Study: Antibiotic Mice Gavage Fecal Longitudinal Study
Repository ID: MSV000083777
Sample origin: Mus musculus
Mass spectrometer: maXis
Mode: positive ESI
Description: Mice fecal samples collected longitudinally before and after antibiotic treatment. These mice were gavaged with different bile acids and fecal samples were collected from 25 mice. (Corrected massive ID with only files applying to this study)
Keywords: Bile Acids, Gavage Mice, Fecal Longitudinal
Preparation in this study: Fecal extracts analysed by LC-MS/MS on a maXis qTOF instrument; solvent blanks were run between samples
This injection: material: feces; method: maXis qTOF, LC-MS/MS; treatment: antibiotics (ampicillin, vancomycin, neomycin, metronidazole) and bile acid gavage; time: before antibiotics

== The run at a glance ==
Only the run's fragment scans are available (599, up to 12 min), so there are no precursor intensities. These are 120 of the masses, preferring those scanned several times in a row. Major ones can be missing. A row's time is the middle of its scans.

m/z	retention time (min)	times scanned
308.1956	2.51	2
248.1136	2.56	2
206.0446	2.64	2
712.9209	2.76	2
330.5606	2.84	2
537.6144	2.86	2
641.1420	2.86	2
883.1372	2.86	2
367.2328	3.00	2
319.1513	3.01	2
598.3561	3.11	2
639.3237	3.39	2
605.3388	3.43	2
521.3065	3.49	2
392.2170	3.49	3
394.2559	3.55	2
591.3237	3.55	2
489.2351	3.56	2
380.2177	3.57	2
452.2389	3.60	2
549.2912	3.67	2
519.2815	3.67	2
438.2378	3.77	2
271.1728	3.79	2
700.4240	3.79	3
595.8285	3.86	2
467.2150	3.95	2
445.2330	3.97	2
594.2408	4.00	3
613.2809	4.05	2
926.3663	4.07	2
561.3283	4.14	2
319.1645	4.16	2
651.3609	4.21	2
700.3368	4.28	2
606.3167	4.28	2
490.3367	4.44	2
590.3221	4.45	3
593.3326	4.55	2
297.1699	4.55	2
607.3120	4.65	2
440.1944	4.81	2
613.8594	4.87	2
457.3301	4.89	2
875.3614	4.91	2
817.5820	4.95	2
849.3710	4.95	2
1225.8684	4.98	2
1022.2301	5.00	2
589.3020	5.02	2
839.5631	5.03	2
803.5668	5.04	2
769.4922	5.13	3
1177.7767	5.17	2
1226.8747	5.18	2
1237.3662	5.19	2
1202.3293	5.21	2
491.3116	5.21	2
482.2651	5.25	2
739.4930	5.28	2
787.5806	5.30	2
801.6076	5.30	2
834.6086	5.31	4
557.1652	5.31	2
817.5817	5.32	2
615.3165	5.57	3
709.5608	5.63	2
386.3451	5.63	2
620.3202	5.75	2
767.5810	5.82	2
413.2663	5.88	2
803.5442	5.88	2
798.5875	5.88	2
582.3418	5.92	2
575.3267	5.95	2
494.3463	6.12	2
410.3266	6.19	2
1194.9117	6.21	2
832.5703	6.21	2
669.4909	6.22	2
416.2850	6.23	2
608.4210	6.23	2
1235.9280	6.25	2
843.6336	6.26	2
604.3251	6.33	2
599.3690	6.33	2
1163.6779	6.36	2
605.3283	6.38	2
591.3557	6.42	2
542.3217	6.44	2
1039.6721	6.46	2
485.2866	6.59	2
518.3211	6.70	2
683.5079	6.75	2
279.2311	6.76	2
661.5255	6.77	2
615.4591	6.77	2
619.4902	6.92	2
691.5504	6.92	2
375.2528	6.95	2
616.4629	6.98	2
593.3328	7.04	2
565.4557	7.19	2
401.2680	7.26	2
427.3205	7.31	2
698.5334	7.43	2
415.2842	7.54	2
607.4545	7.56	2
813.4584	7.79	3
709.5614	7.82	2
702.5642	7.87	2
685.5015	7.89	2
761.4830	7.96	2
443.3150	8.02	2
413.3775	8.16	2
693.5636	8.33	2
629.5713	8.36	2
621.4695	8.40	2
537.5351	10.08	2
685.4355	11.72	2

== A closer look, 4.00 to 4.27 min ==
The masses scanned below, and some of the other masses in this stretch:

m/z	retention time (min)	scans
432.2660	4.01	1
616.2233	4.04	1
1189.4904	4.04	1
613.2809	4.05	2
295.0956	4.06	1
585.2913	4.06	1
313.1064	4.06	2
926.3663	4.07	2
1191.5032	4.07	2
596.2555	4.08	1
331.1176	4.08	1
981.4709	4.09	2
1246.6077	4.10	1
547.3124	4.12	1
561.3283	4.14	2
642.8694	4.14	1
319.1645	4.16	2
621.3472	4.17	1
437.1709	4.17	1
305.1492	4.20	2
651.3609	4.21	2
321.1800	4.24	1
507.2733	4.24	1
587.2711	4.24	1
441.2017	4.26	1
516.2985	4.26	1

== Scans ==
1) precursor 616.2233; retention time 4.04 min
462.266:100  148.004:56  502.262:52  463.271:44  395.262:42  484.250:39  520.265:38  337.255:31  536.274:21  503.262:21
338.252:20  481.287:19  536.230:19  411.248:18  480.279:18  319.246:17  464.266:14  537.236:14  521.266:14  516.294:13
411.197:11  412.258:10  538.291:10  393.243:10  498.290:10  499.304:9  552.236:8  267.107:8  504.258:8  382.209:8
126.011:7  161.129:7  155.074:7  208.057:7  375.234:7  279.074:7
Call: Best ion formula, uncertain: C26H43NNaO10S2+. Another ion of the same compound would help confirm this. Estimated probability 0.63.
Annotated peaks: 537.236 = C25H40NNaO8S+• | 520.265 = C26H41NaO9+• | 503.262 = C26H40NaO8+ | 412.258 = C24H37NaO4+• | 411.248 = C24H36NaO4+ | 208.057 = C8H11NNaO4+ | 148.004 = C2H7NNaO3S+

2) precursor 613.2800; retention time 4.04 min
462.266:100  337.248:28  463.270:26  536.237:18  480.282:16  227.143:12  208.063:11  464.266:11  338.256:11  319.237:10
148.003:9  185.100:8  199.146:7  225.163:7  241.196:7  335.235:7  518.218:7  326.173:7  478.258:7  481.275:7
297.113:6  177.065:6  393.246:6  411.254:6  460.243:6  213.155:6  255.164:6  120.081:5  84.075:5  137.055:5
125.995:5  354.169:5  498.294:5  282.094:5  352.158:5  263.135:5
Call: C26H49N2O10S2+; most likely C26H45NO10S2 as [M+NH4]+. No structure assigned. Estimated probability 0.74.
Structure candidates for C26H45NO10S2 [M+NH4]+, most likely first: 3-Sulfocholyltaurine, CC(CCC(=O)NCCS(=O)(=O)O)C1CCC2C3C(O)CC4CC(OS(=O)(=O)O)CCC4(C)C3CC(O)C12C, p=0.32 | CC(CCC(=O)NCCS(=O)(=O)O)C1CCC2C3C(OS(=O)(=O)O)CC4CC(O)CCC4(C)C3CC(O)C12C, p=0.10 | CC(CCC(=O)NCCS(=O)(=O)O)C1CCC2C3C(OS(=O)(=O)O)C(O)C4CC(O)CCC4(C)C3CCC12C, p=0.04 | other, p=0.54
Annotated peaks: 536.237 = C24H42NO8S2+ (loss of C2H7NO2) | 338.256 = C19H34N2O3+• | 337.248 = C19H33N2O3+ | 326.173 = C20H24NO3+ | 319.237 = C19H31N2O2+ | 282.094 = C17H16NOS+ | 241.196 = C18H25+ | 227.143 = C16H19O+ | 225.163 = C17H21+ | 208.063 = C7H14NO4S+ | 185.100 = C10H17OS+ | 177.065 = C9H9N2O2+ | 137.055 = C3H9N2O4+ | 120.081 = C8H10N+

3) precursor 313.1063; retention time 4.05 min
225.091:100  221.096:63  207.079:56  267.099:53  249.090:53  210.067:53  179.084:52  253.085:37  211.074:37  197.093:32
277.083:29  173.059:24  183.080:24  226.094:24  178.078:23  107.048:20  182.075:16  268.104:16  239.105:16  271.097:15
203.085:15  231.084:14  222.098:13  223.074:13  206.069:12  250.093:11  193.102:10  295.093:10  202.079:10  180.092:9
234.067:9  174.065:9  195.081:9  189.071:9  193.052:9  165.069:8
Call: C18H17O5+; most likely C18H16O5 as [M+H]+. No structure assigned. Estimated probability 0.87.
Annotated peaks: 271.097 = C16H15O4+ (loss of C2H2O) | 253.085 = C16H13O3+ (loss of C2H4O2) | 249.090 = C17H13O2+ (loss of CH2O2 + H2O) | 239.105 = C16H15O2+ (loss of C2H2O3) | 225.091 = C15H13O2+ (loss of C3H4O3) | 223.074 = C15H11O2+ (loss of C3H6O3) | 221.096 = C16H13O+ (loss of C2H4O4) | 211.074 = C14H11O2+ | 210.067 = C14H10O2+• | 207.079 = C15H11O+ | 203.085 = C16H11+ | 195.081 = C14H11O+ | 193.102 = C15H13+ | 183.080 = C13H11O+ | 179.084 = C14H11+ | 178.078 = C14H10+• | 173.059 = C11H9O2+ | 165.069 = C13H9+ | 107.048 = C7H7O+

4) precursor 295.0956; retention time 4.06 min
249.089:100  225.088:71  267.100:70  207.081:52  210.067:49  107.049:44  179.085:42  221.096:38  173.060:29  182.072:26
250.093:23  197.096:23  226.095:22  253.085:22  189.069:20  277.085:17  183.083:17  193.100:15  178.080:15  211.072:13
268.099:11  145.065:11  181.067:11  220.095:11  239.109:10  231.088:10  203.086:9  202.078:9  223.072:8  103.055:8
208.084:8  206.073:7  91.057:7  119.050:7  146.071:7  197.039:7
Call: Comes out with scan 3, and the two masses fit one molecule, C18H16O5, as [M+H]+ there and [M+H-H2O]+ here. So this ion is probably C18H15O4+.
Annotated peaks: 277.085 = C18H13O3+ (loss of H2O) | 267.100 = C17H15O3+ (loss of CO) | 253.085 = C16H13O3+ (loss of C2H2O) | 249.089 = C17H13O2+ (loss of CH2O2) | 221.096 = C16H13O+ (loss of C2H2O3) | 210.067 = C14H10O2+• | 203.086 = C16H11+ (loss of C2H4O4) | 197.096 = C14H13O+ (loss of C4H2O3) | 193.100 = C15H13+ | 189.069 = C15H9+ | 182.072 = C13H10O+• | 179.085 = C14H11+ | 173.060 = C11H9O2+ | 145.065 = C10H9O+ | 119.050 = C8H7O+ | 107.049 = C7H7O+ | 103.055 = C8H7+

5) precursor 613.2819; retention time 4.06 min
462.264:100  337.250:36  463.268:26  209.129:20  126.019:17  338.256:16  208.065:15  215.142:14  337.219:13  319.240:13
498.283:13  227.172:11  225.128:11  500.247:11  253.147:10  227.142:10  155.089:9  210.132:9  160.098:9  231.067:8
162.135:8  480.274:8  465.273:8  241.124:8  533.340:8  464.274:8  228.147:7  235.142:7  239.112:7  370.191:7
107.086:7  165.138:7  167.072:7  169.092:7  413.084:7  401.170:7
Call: C26H49N2O10S2+; most likely C26H45NO10S2 as [M+NH4]+. No structure assigned. Estimated probability 0.74.
Structure candidates for C26H45NO10S2 [M+NH4]+, most likely first: 3-Sulfocholyltaurine, CC(CCC(=O)NCCS(=O)(=O)O)C1CCC2C3C(O)CC4CC(OS(=O)(=O)O)CCC4(C)C3CC(O)C12C, p=0.32 | CC(CCC(=O)NCCS(=O)(=O)O)C1CCC2C3C(OS(=O)(=O)O)CC4CC(O)CCC4(C)C3CC(O)C12C, p=0.10 | other, p=0.58
Annotated peaks: 533.340 = C26H49N2O9+ (loss of OS2) | 500.247 = C25H42NO5S2+ | 337.219 = C20H33O2S+ | 253.147 = C11H25O4S+ | 227.142 = C16H19O+ | 225.128 = C16H17O+ | 215.142 = C15H19O+ | 209.129 = C11H17N2O2+ | 208.065 = C7H14NO4S+ | 165.138 = C10H17N2+ | 155.089 = C9H15S+ | 126.019 = C5H4NO3+ | 107.086 = C8H11+

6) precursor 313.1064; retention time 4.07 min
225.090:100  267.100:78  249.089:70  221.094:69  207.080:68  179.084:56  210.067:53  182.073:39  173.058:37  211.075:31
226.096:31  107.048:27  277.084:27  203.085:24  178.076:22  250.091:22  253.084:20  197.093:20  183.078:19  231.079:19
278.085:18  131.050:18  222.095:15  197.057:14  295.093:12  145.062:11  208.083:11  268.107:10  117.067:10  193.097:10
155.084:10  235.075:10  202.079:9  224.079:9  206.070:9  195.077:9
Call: C18H17O5+; most likely C18H16O5 as [M+H]+. No structure assigned. Estimated probability 0.88.
Annotated peaks: 277.084 = C18H13O3+ (loss of 2 H2O) | 267.100 = C17H15O3+ (loss of CH2O2) | 249.089 = C17H13O2+ (loss of CH2O2 + H2O) | 235.075 = C16H11O2+ (loss of C2H6O3) | 231.079 = C17H11O+ | 225.090 = C15H13O2+ (loss of C3H4O3) | 211.075 = C14H11O2+ | 210.067 = C14H10O2+• | 207.080 = C15H11O+ | 203.085 = C16H11+ | 182.073 = C13H10O+• | 179.084 = C14H11+ | 155.084 = C12H11+ | 107.048 = C7H7O+

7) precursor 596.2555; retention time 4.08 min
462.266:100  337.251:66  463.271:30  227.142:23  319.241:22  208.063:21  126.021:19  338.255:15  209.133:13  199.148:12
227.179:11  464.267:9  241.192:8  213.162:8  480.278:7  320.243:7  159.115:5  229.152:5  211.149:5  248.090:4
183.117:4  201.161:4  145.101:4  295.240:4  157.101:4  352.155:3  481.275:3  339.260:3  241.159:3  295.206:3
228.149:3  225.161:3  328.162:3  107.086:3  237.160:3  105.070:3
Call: Appears at about the same time as scan 2, and the two masses fit one molecule, C26H45NO10S2, as [M+NH4]+ there and [M+H]+ here. Tentatively 3-Sulfocholyltaurine, CC(CCC(=O)NCCS(=O)(=O)O)C1CCC2C3C(O)CC4CC(OS(=O)(=O)O)CCC4(C)C3CC(O)C12C or a related isomer (C26H45NO10S2, [M+H]+). Estimated probability 0.53.
Structure candidates for C26H45NO10S2 [M+H]+, most likely first: 3-Sulfocholyltaurine, CC(CCC(=O)NCCS(=O)(=O)O)C1CCC2C3C(O)CC4CC(OS(=O)(=O)O)CCC4(C)C3CC(O)C12C, p=0.40 | CC(CCC(=O)NCCS(=O)(=O)O)C1CCC2C3C(OS(=O)(=O)O)CC4CC(O)CCC4(C)C3CC(O)C12C, p=0.13 | CC(CCC(=O)NCCS(=O)(=O)O)C1CCC2C3C(OS(=O)(=O)O)C(O)C4CC(O)CCC4(C)C3CCC12C, p=0.06 | other, p=0.41
Annotated peaks: 464.267 = C22H42NO7S+ | 337.251 = C24H33O+ | 319.241 = C24H31+ | 248.090 = C13H14NO4+ | 227.179 = C17H23+ | 227.142 = C16H19O+ | 213.162 = C16H21+ | 209.133 = C16H17+ | 208.063 = C7H14NO4S+ | 199.148 = C15H19+ | 126.021 = C2H8NO3S+

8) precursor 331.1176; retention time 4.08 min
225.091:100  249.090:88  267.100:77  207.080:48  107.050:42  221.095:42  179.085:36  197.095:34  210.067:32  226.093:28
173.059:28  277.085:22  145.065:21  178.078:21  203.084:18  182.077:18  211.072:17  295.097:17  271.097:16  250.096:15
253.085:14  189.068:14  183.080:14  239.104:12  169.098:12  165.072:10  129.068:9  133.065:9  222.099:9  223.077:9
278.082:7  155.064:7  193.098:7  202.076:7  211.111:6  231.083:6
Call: C18H19O6+; most likely C18H18O6 as [M+H]+. No structure assigned. Estimated probability 0.96.
Annotated peaks: 295.097 = C18H15O4+ (loss of 2 H2O) | 277.085 = C18H13O3+ (loss of 3 H2O) | 271.097 = C16H15O4+ (loss of C2H4O2) | 267.100 = C17H15O3+ (loss of CH2O2 + H2O) | 253.085 = C16H13O3+ (loss of C2H6O3) | 249.090 = C17H13O2+ | 225.091 = C15H13O2+ | 221.095 = C16H13O+ | 211.111 = C15H15O+ | 210.067 = C14H10O2+• | 207.080 = C15H11O+ | 203.084 = C16H11+ | 197.095 = C14H13O+ | 189.068 = C15H9+ | 183.080 = C13H11O+ | 179.085 = C14H11+ | 178.078 = C14H10+• | 173.059 = C11H9O2+ | 145.065 = C10H9O+ | 133.065 = C9H9O+ | 107.050 = C7H7O+

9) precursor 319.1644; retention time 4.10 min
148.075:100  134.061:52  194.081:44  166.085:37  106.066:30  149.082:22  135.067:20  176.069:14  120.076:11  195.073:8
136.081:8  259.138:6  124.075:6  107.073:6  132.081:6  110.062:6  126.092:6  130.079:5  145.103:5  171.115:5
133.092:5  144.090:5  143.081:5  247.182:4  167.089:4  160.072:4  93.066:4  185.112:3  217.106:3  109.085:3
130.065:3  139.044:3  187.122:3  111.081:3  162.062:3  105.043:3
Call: C17H23N2O4+; most likely C17H22N2O4 as [M+H]+. No structure assigned. Estimated probability 0.84.
Annotated peaks: 194.081 = C10H12NO3+ | 176.069 = C10H10NO2+ | 171.115 = C13H15+ | 166.085 = C9H12NO2+ | 149.082 = C6H13O4+ | 148.075 = C9H10NO+ | 143.081 = C6H11N2O2+ | 134.061 = C8H8NO+ | 132.081 = C9H10N+ | 124.075 = C7H10NO+ | 106.066 = C7H8N+

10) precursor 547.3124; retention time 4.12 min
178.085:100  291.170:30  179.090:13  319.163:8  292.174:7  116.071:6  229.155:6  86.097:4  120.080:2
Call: C28H43N4O7+; most likely C28H42N4O7 as [M+H]+. No structure assigned. Estimated probability 0.80.
Annotated peaks: 319.163 = C17H23N2O4+ | 291.170 = C16H23N2O3+ | 229.155 = C11H21N2O3+ | 178.085 = C10H12NO2+ | 116.071 = C5H10NO2+ | 86.097 = C5H12N+

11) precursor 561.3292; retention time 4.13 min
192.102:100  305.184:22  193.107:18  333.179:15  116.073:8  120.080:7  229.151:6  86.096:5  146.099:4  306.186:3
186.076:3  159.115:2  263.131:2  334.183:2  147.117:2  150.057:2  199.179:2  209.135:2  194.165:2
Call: Best ion formula, uncertain: C29H45N4O7+. Estimated probability 0.62.
Annotated peaks: 333.179 = C18H25N2O4+ | 305.184 = C17H25N2O3+ | 192.102 = C11H14NO2+ | 120.080 = C8H10N+ | 86.096 = C5H12N+

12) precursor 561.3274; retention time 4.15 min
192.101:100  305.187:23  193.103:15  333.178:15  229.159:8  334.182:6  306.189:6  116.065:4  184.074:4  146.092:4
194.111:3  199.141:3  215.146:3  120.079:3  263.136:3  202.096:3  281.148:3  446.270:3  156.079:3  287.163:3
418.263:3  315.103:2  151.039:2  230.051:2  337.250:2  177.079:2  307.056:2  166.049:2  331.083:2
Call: C29H45N4O7+; most likely C29H44N4O7 as [M+H]+. No structure assigned. Estimated probability 0.90.
Annotated peaks: 305.187 = C17H25N2O3+ | 229.159 = C16H21O+ | 192.101 = C11H14NO2+

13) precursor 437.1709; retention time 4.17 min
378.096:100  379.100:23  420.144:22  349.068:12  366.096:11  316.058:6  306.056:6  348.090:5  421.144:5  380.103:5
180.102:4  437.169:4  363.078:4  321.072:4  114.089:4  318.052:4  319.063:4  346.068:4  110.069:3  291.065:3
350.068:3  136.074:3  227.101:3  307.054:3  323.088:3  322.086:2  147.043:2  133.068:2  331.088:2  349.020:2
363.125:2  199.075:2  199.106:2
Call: Losses from the precursor: NH3 to 420.144, C3H9N to 378.096. Ranked ion formulas (unconfirmed): C24H25N2O6+ 0.51. If C24H25N2O6+: peaks explained: 420.144 C24H22NO6+, 378.096 C21H16NO6+, 366.096 C20H16NO6+, 349.068 C20H13O6+, 180.102 C10H14NO2+.

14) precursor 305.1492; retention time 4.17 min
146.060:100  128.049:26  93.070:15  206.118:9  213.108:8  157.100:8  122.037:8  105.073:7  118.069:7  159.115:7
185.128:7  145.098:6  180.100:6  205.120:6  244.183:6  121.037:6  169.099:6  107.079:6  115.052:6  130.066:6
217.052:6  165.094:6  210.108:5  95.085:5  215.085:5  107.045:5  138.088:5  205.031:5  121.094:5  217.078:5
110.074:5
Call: C16H21N2O4+; most likely C16H20N2O4 as [M+H]+. No structure assigned. Estimated probability 0.80.
Annotated peaks: 206.118 = C12H16NO2+ (loss of C4H5NO2) | 185.128 = C9H17N2O2+ | 146.060 = C9H8NO+ | 130.066 = C9H8N+ | 128.049 = C9H6N+ | 107.045 = C2H7N2O3+ | 95.085 = C7H11+ | 93.070 = C7H9+

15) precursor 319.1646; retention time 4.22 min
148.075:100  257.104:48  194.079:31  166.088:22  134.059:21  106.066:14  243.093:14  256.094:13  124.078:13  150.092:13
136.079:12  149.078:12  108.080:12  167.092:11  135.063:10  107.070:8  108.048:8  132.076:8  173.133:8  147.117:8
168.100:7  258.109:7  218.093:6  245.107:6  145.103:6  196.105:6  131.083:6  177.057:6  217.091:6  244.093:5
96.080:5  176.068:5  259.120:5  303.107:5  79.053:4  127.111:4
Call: C17H23N2O4+; most likely C17H22N2O4 as [M+H]+. No structure assigned. Estimated probability 0.80.
Annotated peaks: 257.104 = C15H15NO3+• | 173.133 = C13H17+ | 148.075 = C9H10NO+ | 147.117 = C11H15+ | 134.059 = C8H8NO+ | 127.111 = C8H15O+ | 107.070 = C4H11O3+ | 96.080 = C6H10N+ | 79.053 = C6H7+

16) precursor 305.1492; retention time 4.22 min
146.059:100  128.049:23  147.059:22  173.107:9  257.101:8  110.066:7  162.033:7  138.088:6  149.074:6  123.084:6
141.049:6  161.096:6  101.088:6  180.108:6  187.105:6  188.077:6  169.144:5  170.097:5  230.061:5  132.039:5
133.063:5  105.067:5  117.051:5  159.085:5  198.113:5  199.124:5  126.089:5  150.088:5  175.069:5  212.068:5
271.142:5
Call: Best ion formula, uncertain: C16H21N2O4+.

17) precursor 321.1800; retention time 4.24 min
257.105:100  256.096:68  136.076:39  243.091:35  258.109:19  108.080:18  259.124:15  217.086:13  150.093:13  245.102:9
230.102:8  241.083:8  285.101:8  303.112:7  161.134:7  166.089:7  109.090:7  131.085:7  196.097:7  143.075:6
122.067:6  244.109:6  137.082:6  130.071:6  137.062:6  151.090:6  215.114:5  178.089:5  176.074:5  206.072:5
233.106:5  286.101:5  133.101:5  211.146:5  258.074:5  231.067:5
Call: Best ion formula, uncertain: C17H25N2O4+. This spectrum alone may not be enough to confirm it. Estimated probability 0.71.
Annotated peaks: 257.105 = C15H15NO3+• | 233.106 = C16H13N2+ | 217.086 = C13H13O3+ | 196.097 = C10H14NO3+ | 136.076 = C8H10NO+ | 133.101 = C10H13+ | 131.085 = C10H11+ | 108.080 = C7H10N+

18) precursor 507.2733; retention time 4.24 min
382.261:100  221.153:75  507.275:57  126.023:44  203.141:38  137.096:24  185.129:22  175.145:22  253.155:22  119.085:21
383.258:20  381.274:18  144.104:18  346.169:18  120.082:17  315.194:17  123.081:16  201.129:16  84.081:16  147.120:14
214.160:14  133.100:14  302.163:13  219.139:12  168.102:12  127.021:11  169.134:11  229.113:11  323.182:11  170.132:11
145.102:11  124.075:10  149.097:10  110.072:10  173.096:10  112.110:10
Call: Fragments with one fitting formula: 123.081 C8H11O+, 119.085 C9H11+, 84.081 C5H10N+.

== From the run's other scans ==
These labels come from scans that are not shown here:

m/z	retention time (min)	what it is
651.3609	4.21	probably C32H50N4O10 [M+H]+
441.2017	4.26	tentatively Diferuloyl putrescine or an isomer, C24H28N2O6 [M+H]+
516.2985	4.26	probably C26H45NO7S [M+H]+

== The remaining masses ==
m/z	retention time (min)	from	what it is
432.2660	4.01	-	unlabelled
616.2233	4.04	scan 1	tentatively C26H43NNaO10S2+
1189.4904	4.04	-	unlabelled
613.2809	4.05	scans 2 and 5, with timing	probably [M+NH4]+ of the molecule that gives 596.2555 (tentatively 3-Sulfocholyltaurine or an isomer)
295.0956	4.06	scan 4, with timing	probably [M+H-2H2O]+ of the molecule that gives 331.1176 (C18H18O6)
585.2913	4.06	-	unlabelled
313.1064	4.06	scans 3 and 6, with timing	probably [M+H-H2O]+ of the molecule that gives 331.1176 (C18H18O6)
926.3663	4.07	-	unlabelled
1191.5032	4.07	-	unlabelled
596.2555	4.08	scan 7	tentatively 3-Sulfocholyltaurine or an isomer, C26H45NO10S2 [M+H]+
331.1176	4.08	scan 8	probably C18H18O6 [M+H]+
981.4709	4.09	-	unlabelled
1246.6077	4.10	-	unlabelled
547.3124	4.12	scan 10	probably C28H42N4O7 [M+H]+
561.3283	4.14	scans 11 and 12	probably C29H44N4O7 [M+H]+
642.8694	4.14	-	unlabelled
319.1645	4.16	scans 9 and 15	probably C17H22N2O4 [M+H]+
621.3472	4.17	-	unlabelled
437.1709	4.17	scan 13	unlabelled
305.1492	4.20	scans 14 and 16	probably C16H20N2O4 [M+H]+
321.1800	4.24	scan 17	tentatively C17H25N2O4+
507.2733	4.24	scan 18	unlabelled
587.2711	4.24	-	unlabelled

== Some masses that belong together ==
- At 4.08 min, 2 masses probably come from one molecule, tentatively 3-Sulfocholyltaurine or an isomer (C26H45NO10S2): 596.2555 [M+H]+ and 613.2809 [M+NH4]+.
- At 4.08 min, 3 masses probably come from one molecule, C18H18O6: 331.1176 [M+H]+, 313.1064 [M+H-H2O]+ and 295.0956 [M+H-2H2O]+.